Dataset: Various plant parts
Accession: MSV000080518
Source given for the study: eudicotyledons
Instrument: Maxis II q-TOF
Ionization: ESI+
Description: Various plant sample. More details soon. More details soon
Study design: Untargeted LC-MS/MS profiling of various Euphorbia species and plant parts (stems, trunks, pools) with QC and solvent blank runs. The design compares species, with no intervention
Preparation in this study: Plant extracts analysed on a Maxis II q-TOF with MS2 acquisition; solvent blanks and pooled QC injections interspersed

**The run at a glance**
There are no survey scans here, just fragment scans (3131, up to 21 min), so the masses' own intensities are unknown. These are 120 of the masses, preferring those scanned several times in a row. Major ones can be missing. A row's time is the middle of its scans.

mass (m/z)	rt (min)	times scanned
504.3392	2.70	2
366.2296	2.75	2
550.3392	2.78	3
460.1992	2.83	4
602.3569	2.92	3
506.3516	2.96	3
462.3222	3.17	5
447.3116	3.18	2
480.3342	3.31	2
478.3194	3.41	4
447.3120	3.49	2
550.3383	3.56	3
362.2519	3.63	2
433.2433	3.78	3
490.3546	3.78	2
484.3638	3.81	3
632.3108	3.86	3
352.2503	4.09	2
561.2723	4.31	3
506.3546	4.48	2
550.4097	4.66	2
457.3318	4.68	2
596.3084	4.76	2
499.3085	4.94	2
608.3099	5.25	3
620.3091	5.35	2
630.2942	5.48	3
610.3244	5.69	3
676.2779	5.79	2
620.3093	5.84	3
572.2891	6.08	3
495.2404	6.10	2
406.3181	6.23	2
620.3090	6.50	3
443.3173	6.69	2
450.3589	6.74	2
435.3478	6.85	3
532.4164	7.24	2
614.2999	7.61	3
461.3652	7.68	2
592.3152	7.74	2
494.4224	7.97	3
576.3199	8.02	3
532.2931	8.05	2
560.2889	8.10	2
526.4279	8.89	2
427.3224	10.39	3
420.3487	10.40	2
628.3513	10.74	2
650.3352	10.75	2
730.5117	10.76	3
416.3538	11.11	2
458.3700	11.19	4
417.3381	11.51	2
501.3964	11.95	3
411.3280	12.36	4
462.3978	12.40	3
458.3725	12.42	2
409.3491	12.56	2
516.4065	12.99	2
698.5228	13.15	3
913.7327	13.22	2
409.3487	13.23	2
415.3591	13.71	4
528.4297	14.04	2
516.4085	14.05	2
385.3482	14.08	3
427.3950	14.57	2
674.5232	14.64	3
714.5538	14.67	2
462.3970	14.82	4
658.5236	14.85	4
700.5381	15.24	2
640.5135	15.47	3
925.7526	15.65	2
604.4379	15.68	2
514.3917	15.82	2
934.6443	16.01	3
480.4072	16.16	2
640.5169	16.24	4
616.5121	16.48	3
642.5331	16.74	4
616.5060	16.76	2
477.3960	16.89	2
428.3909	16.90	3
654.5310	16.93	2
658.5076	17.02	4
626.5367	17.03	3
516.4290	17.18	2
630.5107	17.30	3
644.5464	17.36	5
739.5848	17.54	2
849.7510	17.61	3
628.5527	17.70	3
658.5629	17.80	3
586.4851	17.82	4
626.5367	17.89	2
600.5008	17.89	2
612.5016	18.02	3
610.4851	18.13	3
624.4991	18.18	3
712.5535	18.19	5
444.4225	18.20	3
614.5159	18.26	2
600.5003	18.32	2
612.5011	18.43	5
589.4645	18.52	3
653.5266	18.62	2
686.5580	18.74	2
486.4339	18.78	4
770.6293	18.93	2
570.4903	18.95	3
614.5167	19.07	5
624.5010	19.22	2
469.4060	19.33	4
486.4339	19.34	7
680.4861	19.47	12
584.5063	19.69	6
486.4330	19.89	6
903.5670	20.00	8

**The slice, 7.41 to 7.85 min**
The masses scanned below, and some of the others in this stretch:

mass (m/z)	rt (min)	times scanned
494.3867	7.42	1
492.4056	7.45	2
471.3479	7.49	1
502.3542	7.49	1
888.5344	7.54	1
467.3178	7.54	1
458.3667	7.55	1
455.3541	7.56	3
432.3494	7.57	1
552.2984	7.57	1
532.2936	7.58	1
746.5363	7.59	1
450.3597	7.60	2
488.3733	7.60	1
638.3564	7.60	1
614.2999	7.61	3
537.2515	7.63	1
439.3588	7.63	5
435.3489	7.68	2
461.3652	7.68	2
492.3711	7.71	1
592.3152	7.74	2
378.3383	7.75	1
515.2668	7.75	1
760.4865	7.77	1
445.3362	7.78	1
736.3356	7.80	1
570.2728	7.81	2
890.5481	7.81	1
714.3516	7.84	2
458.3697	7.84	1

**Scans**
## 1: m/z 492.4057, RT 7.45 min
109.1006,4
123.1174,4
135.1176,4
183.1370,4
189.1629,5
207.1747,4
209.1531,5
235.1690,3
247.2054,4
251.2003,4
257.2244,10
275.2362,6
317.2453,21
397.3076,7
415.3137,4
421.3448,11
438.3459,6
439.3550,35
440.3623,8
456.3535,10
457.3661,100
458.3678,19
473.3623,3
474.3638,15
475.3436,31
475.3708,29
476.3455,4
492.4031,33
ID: Ion C30H54NO4+, likely [M+NH4]+ of C30H50O4; structure open. Confidence 0.92.
Peaks:
  492.4031: precursor
  457.3661: C30H49O3+ (loss of H2O + NH3)
  439.3550: C30H47O2+ (loss of 2 H2O + NH3)
  421.3448: C30H45O+
  397.3076: C27H41O2+
  275.2362: C19H31O+
  251.2003: C16H27O2+
  247.2054: C17H27O+
  209.1531: C13H21O2+
  109.1006: C8H13+

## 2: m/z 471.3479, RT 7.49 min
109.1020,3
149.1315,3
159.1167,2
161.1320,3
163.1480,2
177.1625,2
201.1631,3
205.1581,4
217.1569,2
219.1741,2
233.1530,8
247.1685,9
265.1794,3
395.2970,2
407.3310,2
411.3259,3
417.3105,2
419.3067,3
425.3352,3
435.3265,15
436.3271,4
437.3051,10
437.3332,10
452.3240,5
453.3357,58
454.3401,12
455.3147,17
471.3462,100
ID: Composition C30H47O4+; not identified further. Confidence 0.99.
Peaks:
  471.3462: precursor
  455.3147: C29H43O4+ (loss of CH4)
  453.3357: C30H45O3+ (loss of H2O)
  437.3051: C29H41O3+
  435.3265: C30H43O2+ (loss of 2 H2O)
  411.3259: C28H43O2+ (loss of C2H4O2)
  265.1794: C16H25O3+
  247.1685: C16H23O2+
  233.1530: C15H21O2+
  205.1581: C14H21O+
  201.1631: C15H21+
  109.1020: C8H13+

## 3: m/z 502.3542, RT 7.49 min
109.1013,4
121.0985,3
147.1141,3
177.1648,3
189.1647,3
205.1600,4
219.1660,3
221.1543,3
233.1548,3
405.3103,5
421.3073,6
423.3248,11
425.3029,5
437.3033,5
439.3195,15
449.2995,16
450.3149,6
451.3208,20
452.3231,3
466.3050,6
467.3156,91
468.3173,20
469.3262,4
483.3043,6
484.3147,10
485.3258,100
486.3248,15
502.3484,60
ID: Precursor loses NH3 to 485.3258, H2O + NH3 to 467.3156. Formula: undetermined. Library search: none.

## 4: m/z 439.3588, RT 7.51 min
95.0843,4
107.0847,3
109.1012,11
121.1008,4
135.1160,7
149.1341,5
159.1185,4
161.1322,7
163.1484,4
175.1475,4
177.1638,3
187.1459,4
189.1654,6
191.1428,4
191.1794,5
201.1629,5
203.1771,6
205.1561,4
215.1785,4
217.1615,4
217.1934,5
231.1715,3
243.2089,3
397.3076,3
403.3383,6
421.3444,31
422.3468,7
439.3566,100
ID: Composition C30H47O2+; not identified further. Confidence 1.00. Class: Prenol lipids.
Peaks:
  439.3566: precursor
  421.3444: C30H45O+ (loss of H2O)
  403.3383: C30H43+ (loss of 2 H2O)
  215.1785: C16H23+
  201.1629: C15H21+
  191.1428: C13H19O+
  177.1638: C13H21+
  109.1012: C8H13+
  107.0847: C8H11+

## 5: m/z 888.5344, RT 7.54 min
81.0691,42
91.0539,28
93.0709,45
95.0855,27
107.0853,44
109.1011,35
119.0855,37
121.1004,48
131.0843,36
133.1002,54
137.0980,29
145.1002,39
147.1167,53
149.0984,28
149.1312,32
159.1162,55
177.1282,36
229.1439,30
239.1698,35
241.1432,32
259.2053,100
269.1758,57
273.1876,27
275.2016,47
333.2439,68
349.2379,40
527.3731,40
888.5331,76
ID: Low-mass fragments fit 159.1162 C12H15+, 147.1167 C11H15+, 119.0855 C9H11+, 109.1011 C8H13+, 107.0853 C8H11+, 95.0855 C7H11+, 91.0539 C7H7+, 81.0691 C6H9+. Formula: undetermined. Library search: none. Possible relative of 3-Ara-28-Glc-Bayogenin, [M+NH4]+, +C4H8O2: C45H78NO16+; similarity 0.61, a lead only.

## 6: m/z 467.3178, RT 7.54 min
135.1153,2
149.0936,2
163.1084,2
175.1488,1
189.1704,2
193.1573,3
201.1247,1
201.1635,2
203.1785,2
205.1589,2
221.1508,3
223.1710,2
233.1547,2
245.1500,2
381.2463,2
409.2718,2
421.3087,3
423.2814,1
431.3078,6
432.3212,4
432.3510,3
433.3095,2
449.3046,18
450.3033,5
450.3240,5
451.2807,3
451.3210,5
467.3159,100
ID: Composition C30H43O4+; not identified further.

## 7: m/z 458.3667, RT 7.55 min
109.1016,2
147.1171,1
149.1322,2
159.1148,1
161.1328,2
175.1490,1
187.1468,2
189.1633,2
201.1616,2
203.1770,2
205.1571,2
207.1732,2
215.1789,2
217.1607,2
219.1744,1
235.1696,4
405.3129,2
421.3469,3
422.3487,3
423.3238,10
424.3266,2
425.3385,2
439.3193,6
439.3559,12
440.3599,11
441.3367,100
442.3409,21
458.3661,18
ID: Precursor loses NH3 to 441.3367. Tentative formulas, best first: C29H48NO3+ 0.88. Assuming C29H48NO3+: fragments: 441.3367 C29H45O3+, 423.3238 C29H43O2+. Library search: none.

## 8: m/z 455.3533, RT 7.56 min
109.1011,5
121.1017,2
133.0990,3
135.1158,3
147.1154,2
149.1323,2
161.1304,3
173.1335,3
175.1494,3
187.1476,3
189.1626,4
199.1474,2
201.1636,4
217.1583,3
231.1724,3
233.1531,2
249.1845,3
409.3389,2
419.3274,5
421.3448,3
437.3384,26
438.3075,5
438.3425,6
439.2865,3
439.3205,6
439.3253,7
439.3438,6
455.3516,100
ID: Composition C30H47O3+; not identified further.

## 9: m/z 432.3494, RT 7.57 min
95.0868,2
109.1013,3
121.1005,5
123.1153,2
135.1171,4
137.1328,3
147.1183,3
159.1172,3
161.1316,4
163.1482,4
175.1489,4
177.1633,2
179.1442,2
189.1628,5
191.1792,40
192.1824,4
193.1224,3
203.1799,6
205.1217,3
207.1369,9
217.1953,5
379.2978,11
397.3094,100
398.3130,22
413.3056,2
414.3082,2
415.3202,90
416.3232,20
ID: Composition C27H46NO3+; not identified further. Confidence 1.00. Class: Steroids and steroid derivatives.
Peaks:
  415.3202: C27H43O3+ (loss of NH3)
  397.3094: C27H41O2+ (loss of H2O + NH3)
  379.2978: C27H39O+ (loss of 2 H2O + NH3)
  217.1953: C16H25+
  207.1369: C13H19O2+

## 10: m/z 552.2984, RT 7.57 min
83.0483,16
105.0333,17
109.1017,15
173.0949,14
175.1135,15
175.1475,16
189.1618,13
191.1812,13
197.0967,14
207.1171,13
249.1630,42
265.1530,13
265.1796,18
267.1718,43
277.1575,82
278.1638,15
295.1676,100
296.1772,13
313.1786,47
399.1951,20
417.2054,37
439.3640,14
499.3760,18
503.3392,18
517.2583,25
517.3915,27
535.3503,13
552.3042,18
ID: Ion C32H42NO7+, likely [M+NH4]+ of C32H38O7; structure open. Confidence 0.71. Class: Prenol lipids.
Peaks:
  517.2583: C32H37O6+ (loss of H2O + NH3)
  417.2054: C27H29O4+
  313.1786: C20H25O3+
  296.1772: C20H24O2+•
  295.1676: C20H23O2+
  277.1575: C20H21O+
  265.1796: C16H25O3+
  249.1630: C19H21+
  207.1171: C16H15+
  197.0967: C14H13O+
  109.1017: C8H13+
  105.0333: C7H5O+
  83.0483: C5H7O+

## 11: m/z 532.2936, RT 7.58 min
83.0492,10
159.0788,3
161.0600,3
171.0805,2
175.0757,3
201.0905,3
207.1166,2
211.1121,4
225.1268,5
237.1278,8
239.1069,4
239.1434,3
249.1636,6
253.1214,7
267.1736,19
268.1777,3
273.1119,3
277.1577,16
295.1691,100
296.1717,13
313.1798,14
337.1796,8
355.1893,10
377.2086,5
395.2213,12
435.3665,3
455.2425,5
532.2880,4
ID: Ion C29H42NO8+, likely [M+NH4]+ of C29H38O8; structure open. Confidence 0.92. Class: Prenol lipids.
Peaks:
  532.2880: precursor
  455.2425: C27H35O6+ (loss of C2H7NO2)
  395.2213: C25H31O4+
  355.1893: C22H27O4+
  337.1796: C22H25O3+
  313.1798: C20H25O3+
  295.1691: C20H23O2+
  277.1577: C20H21O+
  267.1736: C19H23O+
  253.1214: C17H17O2+
  249.1636: C19H21+
  239.1069: C16H15O2+
  237.1278: C17H17O+
  225.1268: C16H17O+
  83.0492: C5H7O+

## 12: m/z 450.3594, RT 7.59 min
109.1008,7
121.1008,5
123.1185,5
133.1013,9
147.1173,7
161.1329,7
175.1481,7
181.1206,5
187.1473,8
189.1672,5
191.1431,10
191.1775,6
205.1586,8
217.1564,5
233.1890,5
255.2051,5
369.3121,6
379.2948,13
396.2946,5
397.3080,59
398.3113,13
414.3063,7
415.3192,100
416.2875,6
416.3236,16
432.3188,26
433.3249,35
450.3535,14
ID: Ion C27H48NO4+, likely [M+NH4]+ of C27H44O4; structure open. This scan alone may not settle the call. Confidence 0.86.
Peaks:
  450.3535: precursor
  415.3192: C27H43O3+ (loss of H2O + NH3)
  397.3080: C27H41O2+ (loss of 2 H2O + NH3)
  233.1890: C16H25O+
  205.1586: C14H21O+
  191.1431: C13H19O+
  187.1473: C14H19+
  147.1173: C11H15+
  109.1008: C8H13+

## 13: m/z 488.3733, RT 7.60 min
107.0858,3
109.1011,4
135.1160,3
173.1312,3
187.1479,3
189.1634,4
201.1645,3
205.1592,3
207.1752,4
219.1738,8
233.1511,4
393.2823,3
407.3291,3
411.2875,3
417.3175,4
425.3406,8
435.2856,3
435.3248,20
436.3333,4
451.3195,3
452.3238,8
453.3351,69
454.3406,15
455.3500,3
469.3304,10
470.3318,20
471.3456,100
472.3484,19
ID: Ion C30H50NO4+, likely [M+NH4]+ of C30H46O4; structure open. Confidence 0.97.
Peaks:
  471.3456: C30H47O4+ (loss of NH3)
  453.3351: C30H45O3+ (loss of H2O + NH3)
  435.3248: C30H43O2+ (loss of 2 H2O + NH3)
  425.3406: C29H45O2+ (loss of CH5NO2)
  417.3175: C30H41O+
  219.1738: C15H23O+

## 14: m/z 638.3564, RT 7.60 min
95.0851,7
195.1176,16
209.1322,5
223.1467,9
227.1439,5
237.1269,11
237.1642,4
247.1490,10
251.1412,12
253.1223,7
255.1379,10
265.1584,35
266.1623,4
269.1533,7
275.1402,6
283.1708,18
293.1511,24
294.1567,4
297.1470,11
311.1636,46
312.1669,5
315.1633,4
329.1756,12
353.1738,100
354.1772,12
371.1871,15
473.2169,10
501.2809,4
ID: Ion C33H52NO11+, likely [M+NH4]+ of C33H48O11; structure open. Confidence 0.78.
Peaks:
  371.1871: C22H27O5+
  329.1756: C20H25O4+
  311.1636: C20H23O3+
  297.1470: C19H21O3+
  283.1708: C19H23O2+
  269.1533: C18H21O2+
  265.1584: C19H21O+
  255.1379: C17H19O2+
  253.1223: C17H17O2+
  247.1490: C19H19+
  237.1269: C17H17O+
  227.1439: C16H19O+
  209.1322: C16H17+
  195.1176: C15H15+
  95.0851: C7H11+

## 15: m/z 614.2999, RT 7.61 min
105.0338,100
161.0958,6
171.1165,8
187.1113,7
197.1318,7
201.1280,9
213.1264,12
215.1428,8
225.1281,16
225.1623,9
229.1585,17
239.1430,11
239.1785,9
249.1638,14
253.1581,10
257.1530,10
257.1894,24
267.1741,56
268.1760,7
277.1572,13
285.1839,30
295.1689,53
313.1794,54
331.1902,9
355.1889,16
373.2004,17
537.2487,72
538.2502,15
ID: Ion C33H44NO10+, likely [M+NH4]+ of C33H40O10; structure open. Confidence 0.91.
Peaks:
  537.2487: C31H37O8+ (loss of C2H7NO2)
  373.2004: C22H29O5+
  355.1889: C22H27O4+
  331.1902: C20H27O4+
  313.1794: C20H25O3+
  295.1689: C20H23O2+
  285.1839: C19H25O2+
  277.1572: C20H21O+
  267.1741: C19H23O+
  257.1894: C18H25O+
  257.1530: C17H21O2+
  253.1581: C18H21O+
  249.1638: C19H21+
  239.1785: C18H23+
  239.1430: C17H19O+
  229.1585: C16H21O+
  225.1281: C16H17O+
  215.1428: C15H19O+
  213.1264: C15H17O+
  201.1280: C14H17O+
  197.1318: C15H17+
  187.1113: C13H15O+
  171.1165: C13H15+
  161.0958: C11H13O+
  105.0338: C7H5O+

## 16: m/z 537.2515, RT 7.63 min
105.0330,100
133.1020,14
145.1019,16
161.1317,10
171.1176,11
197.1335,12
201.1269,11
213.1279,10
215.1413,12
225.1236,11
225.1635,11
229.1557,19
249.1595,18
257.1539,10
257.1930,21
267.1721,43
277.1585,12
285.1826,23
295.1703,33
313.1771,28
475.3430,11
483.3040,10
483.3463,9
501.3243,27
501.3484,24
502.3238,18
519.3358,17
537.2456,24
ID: Elutes with scan 11, and together they fit one molecule, C29H38O8, as [M+NH4]+ there and [M+Na]+ here. Going by this scan only: Best ion formula, uncertain: C31H37O8+.

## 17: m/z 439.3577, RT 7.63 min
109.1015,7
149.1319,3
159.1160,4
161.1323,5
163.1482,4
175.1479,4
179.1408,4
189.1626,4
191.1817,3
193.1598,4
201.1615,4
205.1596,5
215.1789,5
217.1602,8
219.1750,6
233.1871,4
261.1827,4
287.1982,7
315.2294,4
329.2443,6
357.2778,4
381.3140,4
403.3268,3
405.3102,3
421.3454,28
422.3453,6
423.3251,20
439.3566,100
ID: Composition C30H47O2+; not identified further. Confidence 0.92.
Peaks:
  439.3566: precursor
  423.3251: C29H43O2+ (loss of CH4)
  421.3454: C30H45O+ (loss of H2O)
  381.3140: C27H41O+ (loss of C3H6O)
  357.2778: C24H37O2+ (loss of C6H10)
  219.1750: C15H23O+
  215.1789: C16H23+
  205.1596: C14H21O+
  193.1598: C13H21O+
  159.1160: C12H15+
  109.1015: C8H13+

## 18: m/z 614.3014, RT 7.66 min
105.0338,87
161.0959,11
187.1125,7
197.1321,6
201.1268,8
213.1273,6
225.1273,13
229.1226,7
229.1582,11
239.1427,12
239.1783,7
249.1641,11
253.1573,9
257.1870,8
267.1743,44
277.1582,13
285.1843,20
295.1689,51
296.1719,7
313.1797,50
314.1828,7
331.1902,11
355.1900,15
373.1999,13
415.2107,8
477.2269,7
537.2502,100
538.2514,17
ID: Ion C33H44NO10+, likely [M+NH4]+ of C33H40O10; structure open. Confidence 0.91.
Peaks:
  537.2502: C31H37O8+ (loss of C2H7NO2)
  477.2269: C29H33O6+
  415.2107: C24H31O6+
  373.1999: C22H29O5+
  355.1900: C22H27O4+
  331.1902: C20H27O4+
  313.1797: C20H25O3+
  295.1689: C20H23O2+
  285.1843: C19H25O2+
  277.1582: C20H21O+
  267.1743: C19H23O+
  253.1573: C18H21O+
  249.1641: C19H21+
  239.1783: C18H23+
  239.1427: C17H19O+
  229.1582: C16H21O+
  229.1226: C15H17O2+
  225.1273: C16H17O+
  213.1273: C15H17O+
  201.1268: C14H17O+
  197.1321: C15H17+
  187.1125: C13H15O+
  161.0959: C11H13O+
  105.0338: C7H5O+

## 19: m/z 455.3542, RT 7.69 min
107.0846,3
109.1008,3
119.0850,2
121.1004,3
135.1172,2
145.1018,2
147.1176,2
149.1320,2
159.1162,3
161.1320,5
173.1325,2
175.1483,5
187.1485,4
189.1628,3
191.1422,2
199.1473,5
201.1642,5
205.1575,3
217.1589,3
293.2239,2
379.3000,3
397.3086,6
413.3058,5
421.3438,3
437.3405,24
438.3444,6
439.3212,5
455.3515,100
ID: Composition C30H47O3+; not identified further. Confidence 1.00.
Peaks:
  455.3515: precursor
  439.3212: C29H43O3+ (loss of CH4)
  437.3405: C30H45O2+ (loss of H2O)
  413.3058: C27H41O3+ (loss of C3H6)
  397.3086: C27H41O2+ (loss of C3H6O)
  379.3000: C27H39O+ (loss of C3H8O2)
  217.1589: C15H21O+
  205.1575: C14H21O+
  201.1642: C15H21+
  199.1473: C15H19+
  191.1422: C13H19O+
  187.1485: C14H19+
  173.1325: C13H17+
  159.1162: C12H15+
  147.1176: C11H15+
  145.1018: C11H13+
  119.0850: C9H11+
  109.1008: C8H13+
  107.0846: C8H11+

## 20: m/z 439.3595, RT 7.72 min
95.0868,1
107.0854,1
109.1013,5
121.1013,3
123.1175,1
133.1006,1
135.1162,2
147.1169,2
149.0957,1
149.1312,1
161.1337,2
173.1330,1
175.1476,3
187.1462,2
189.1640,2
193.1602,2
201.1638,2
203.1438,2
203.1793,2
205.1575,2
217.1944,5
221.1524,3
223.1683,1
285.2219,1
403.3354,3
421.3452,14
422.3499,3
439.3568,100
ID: Composition C30H47O2+; not identified further. Confidence 1.00. Class: Prenol lipids.
Peaks:
  439.3568: precursor
  421.3452: C30H45O+ (loss of H2O)
  403.3354: C30H43+ (loss of 2 H2O)
  285.2219: C20H29O+
  223.1683: C14H23O2+
  221.1524: C14H21O2+
  217.1944: C16H25+
  205.1575: C14H21O+
  203.1438: C14H19O+
  201.1638: C15H21+
  173.1330: C13H17+
  149.0957: C10H13O+
  147.1169: C11H15+
  109.1013: C8H13+
  107.0854: C8H11+

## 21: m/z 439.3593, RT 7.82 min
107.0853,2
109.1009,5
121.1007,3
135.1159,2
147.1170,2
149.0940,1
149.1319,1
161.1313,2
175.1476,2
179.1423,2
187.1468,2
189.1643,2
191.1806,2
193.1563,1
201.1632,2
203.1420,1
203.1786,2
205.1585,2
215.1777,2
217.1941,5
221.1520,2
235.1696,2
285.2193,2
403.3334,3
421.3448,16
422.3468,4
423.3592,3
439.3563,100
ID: Composition C30H47O2+; not identified further. Confidence 1.00. Class: Prenol lipids.
Peaks:
  439.3563: precursor
  421.3448: C30H45O+ (loss of H2O)
  235.1696: C15H23O2+
  217.1941: C16H25+
  205.1585: C14H21O+
  203.1420: C14H19O+
  201.1632: C15H21+
  179.1423: C12H19O+
  147.1170: C11H15+
  109.1009: C8H13+
  107.0853: C8H11+

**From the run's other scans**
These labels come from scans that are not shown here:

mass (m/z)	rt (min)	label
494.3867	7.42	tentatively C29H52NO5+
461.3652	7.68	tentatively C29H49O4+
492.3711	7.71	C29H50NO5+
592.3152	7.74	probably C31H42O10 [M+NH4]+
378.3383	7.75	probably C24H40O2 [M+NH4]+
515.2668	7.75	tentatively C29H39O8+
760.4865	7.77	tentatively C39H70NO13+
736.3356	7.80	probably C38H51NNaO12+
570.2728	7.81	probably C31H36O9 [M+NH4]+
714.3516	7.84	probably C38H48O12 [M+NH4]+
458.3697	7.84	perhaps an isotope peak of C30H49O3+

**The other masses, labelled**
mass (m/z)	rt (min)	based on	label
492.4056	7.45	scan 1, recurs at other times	probably C30H50O4 [M+NH4]+ (perhaps background, or a peak's tail)
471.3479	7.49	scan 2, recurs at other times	C30H47O4+ (perhaps background, or a peak's tail)
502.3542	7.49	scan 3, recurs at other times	unknown (perhaps background, or a peak's tail)
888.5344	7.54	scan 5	unknown
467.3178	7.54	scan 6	probably C30H43O4+
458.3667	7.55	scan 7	unknown
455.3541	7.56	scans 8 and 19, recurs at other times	probably C30H47O3+ (perhaps background, or a peak's tail)
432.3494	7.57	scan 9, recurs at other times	C27H46NO3+ (perhaps background, or a peak's tail)
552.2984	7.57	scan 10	probably C32H38O7 [M+NH4]+
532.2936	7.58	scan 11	probably C29H38O8 [M+NH4]+
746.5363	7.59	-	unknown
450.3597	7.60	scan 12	probably C27H44O4 [M+NH4]+
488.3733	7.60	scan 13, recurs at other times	probably C30H46O4 [M+NH4]+ (perhaps background, or a peak's tail)
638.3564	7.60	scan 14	probably C33H48O11 [M+NH4]+
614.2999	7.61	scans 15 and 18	probably C33H40O10 [M+NH4]+
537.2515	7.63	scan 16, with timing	tentatively C31H37O8+, though it may just be [M+Na]+ of the molecule that gives 532.2936 (C29H38O8)
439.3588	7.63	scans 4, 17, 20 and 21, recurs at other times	C30H47O2+ (perhaps background, or a peak's tail)
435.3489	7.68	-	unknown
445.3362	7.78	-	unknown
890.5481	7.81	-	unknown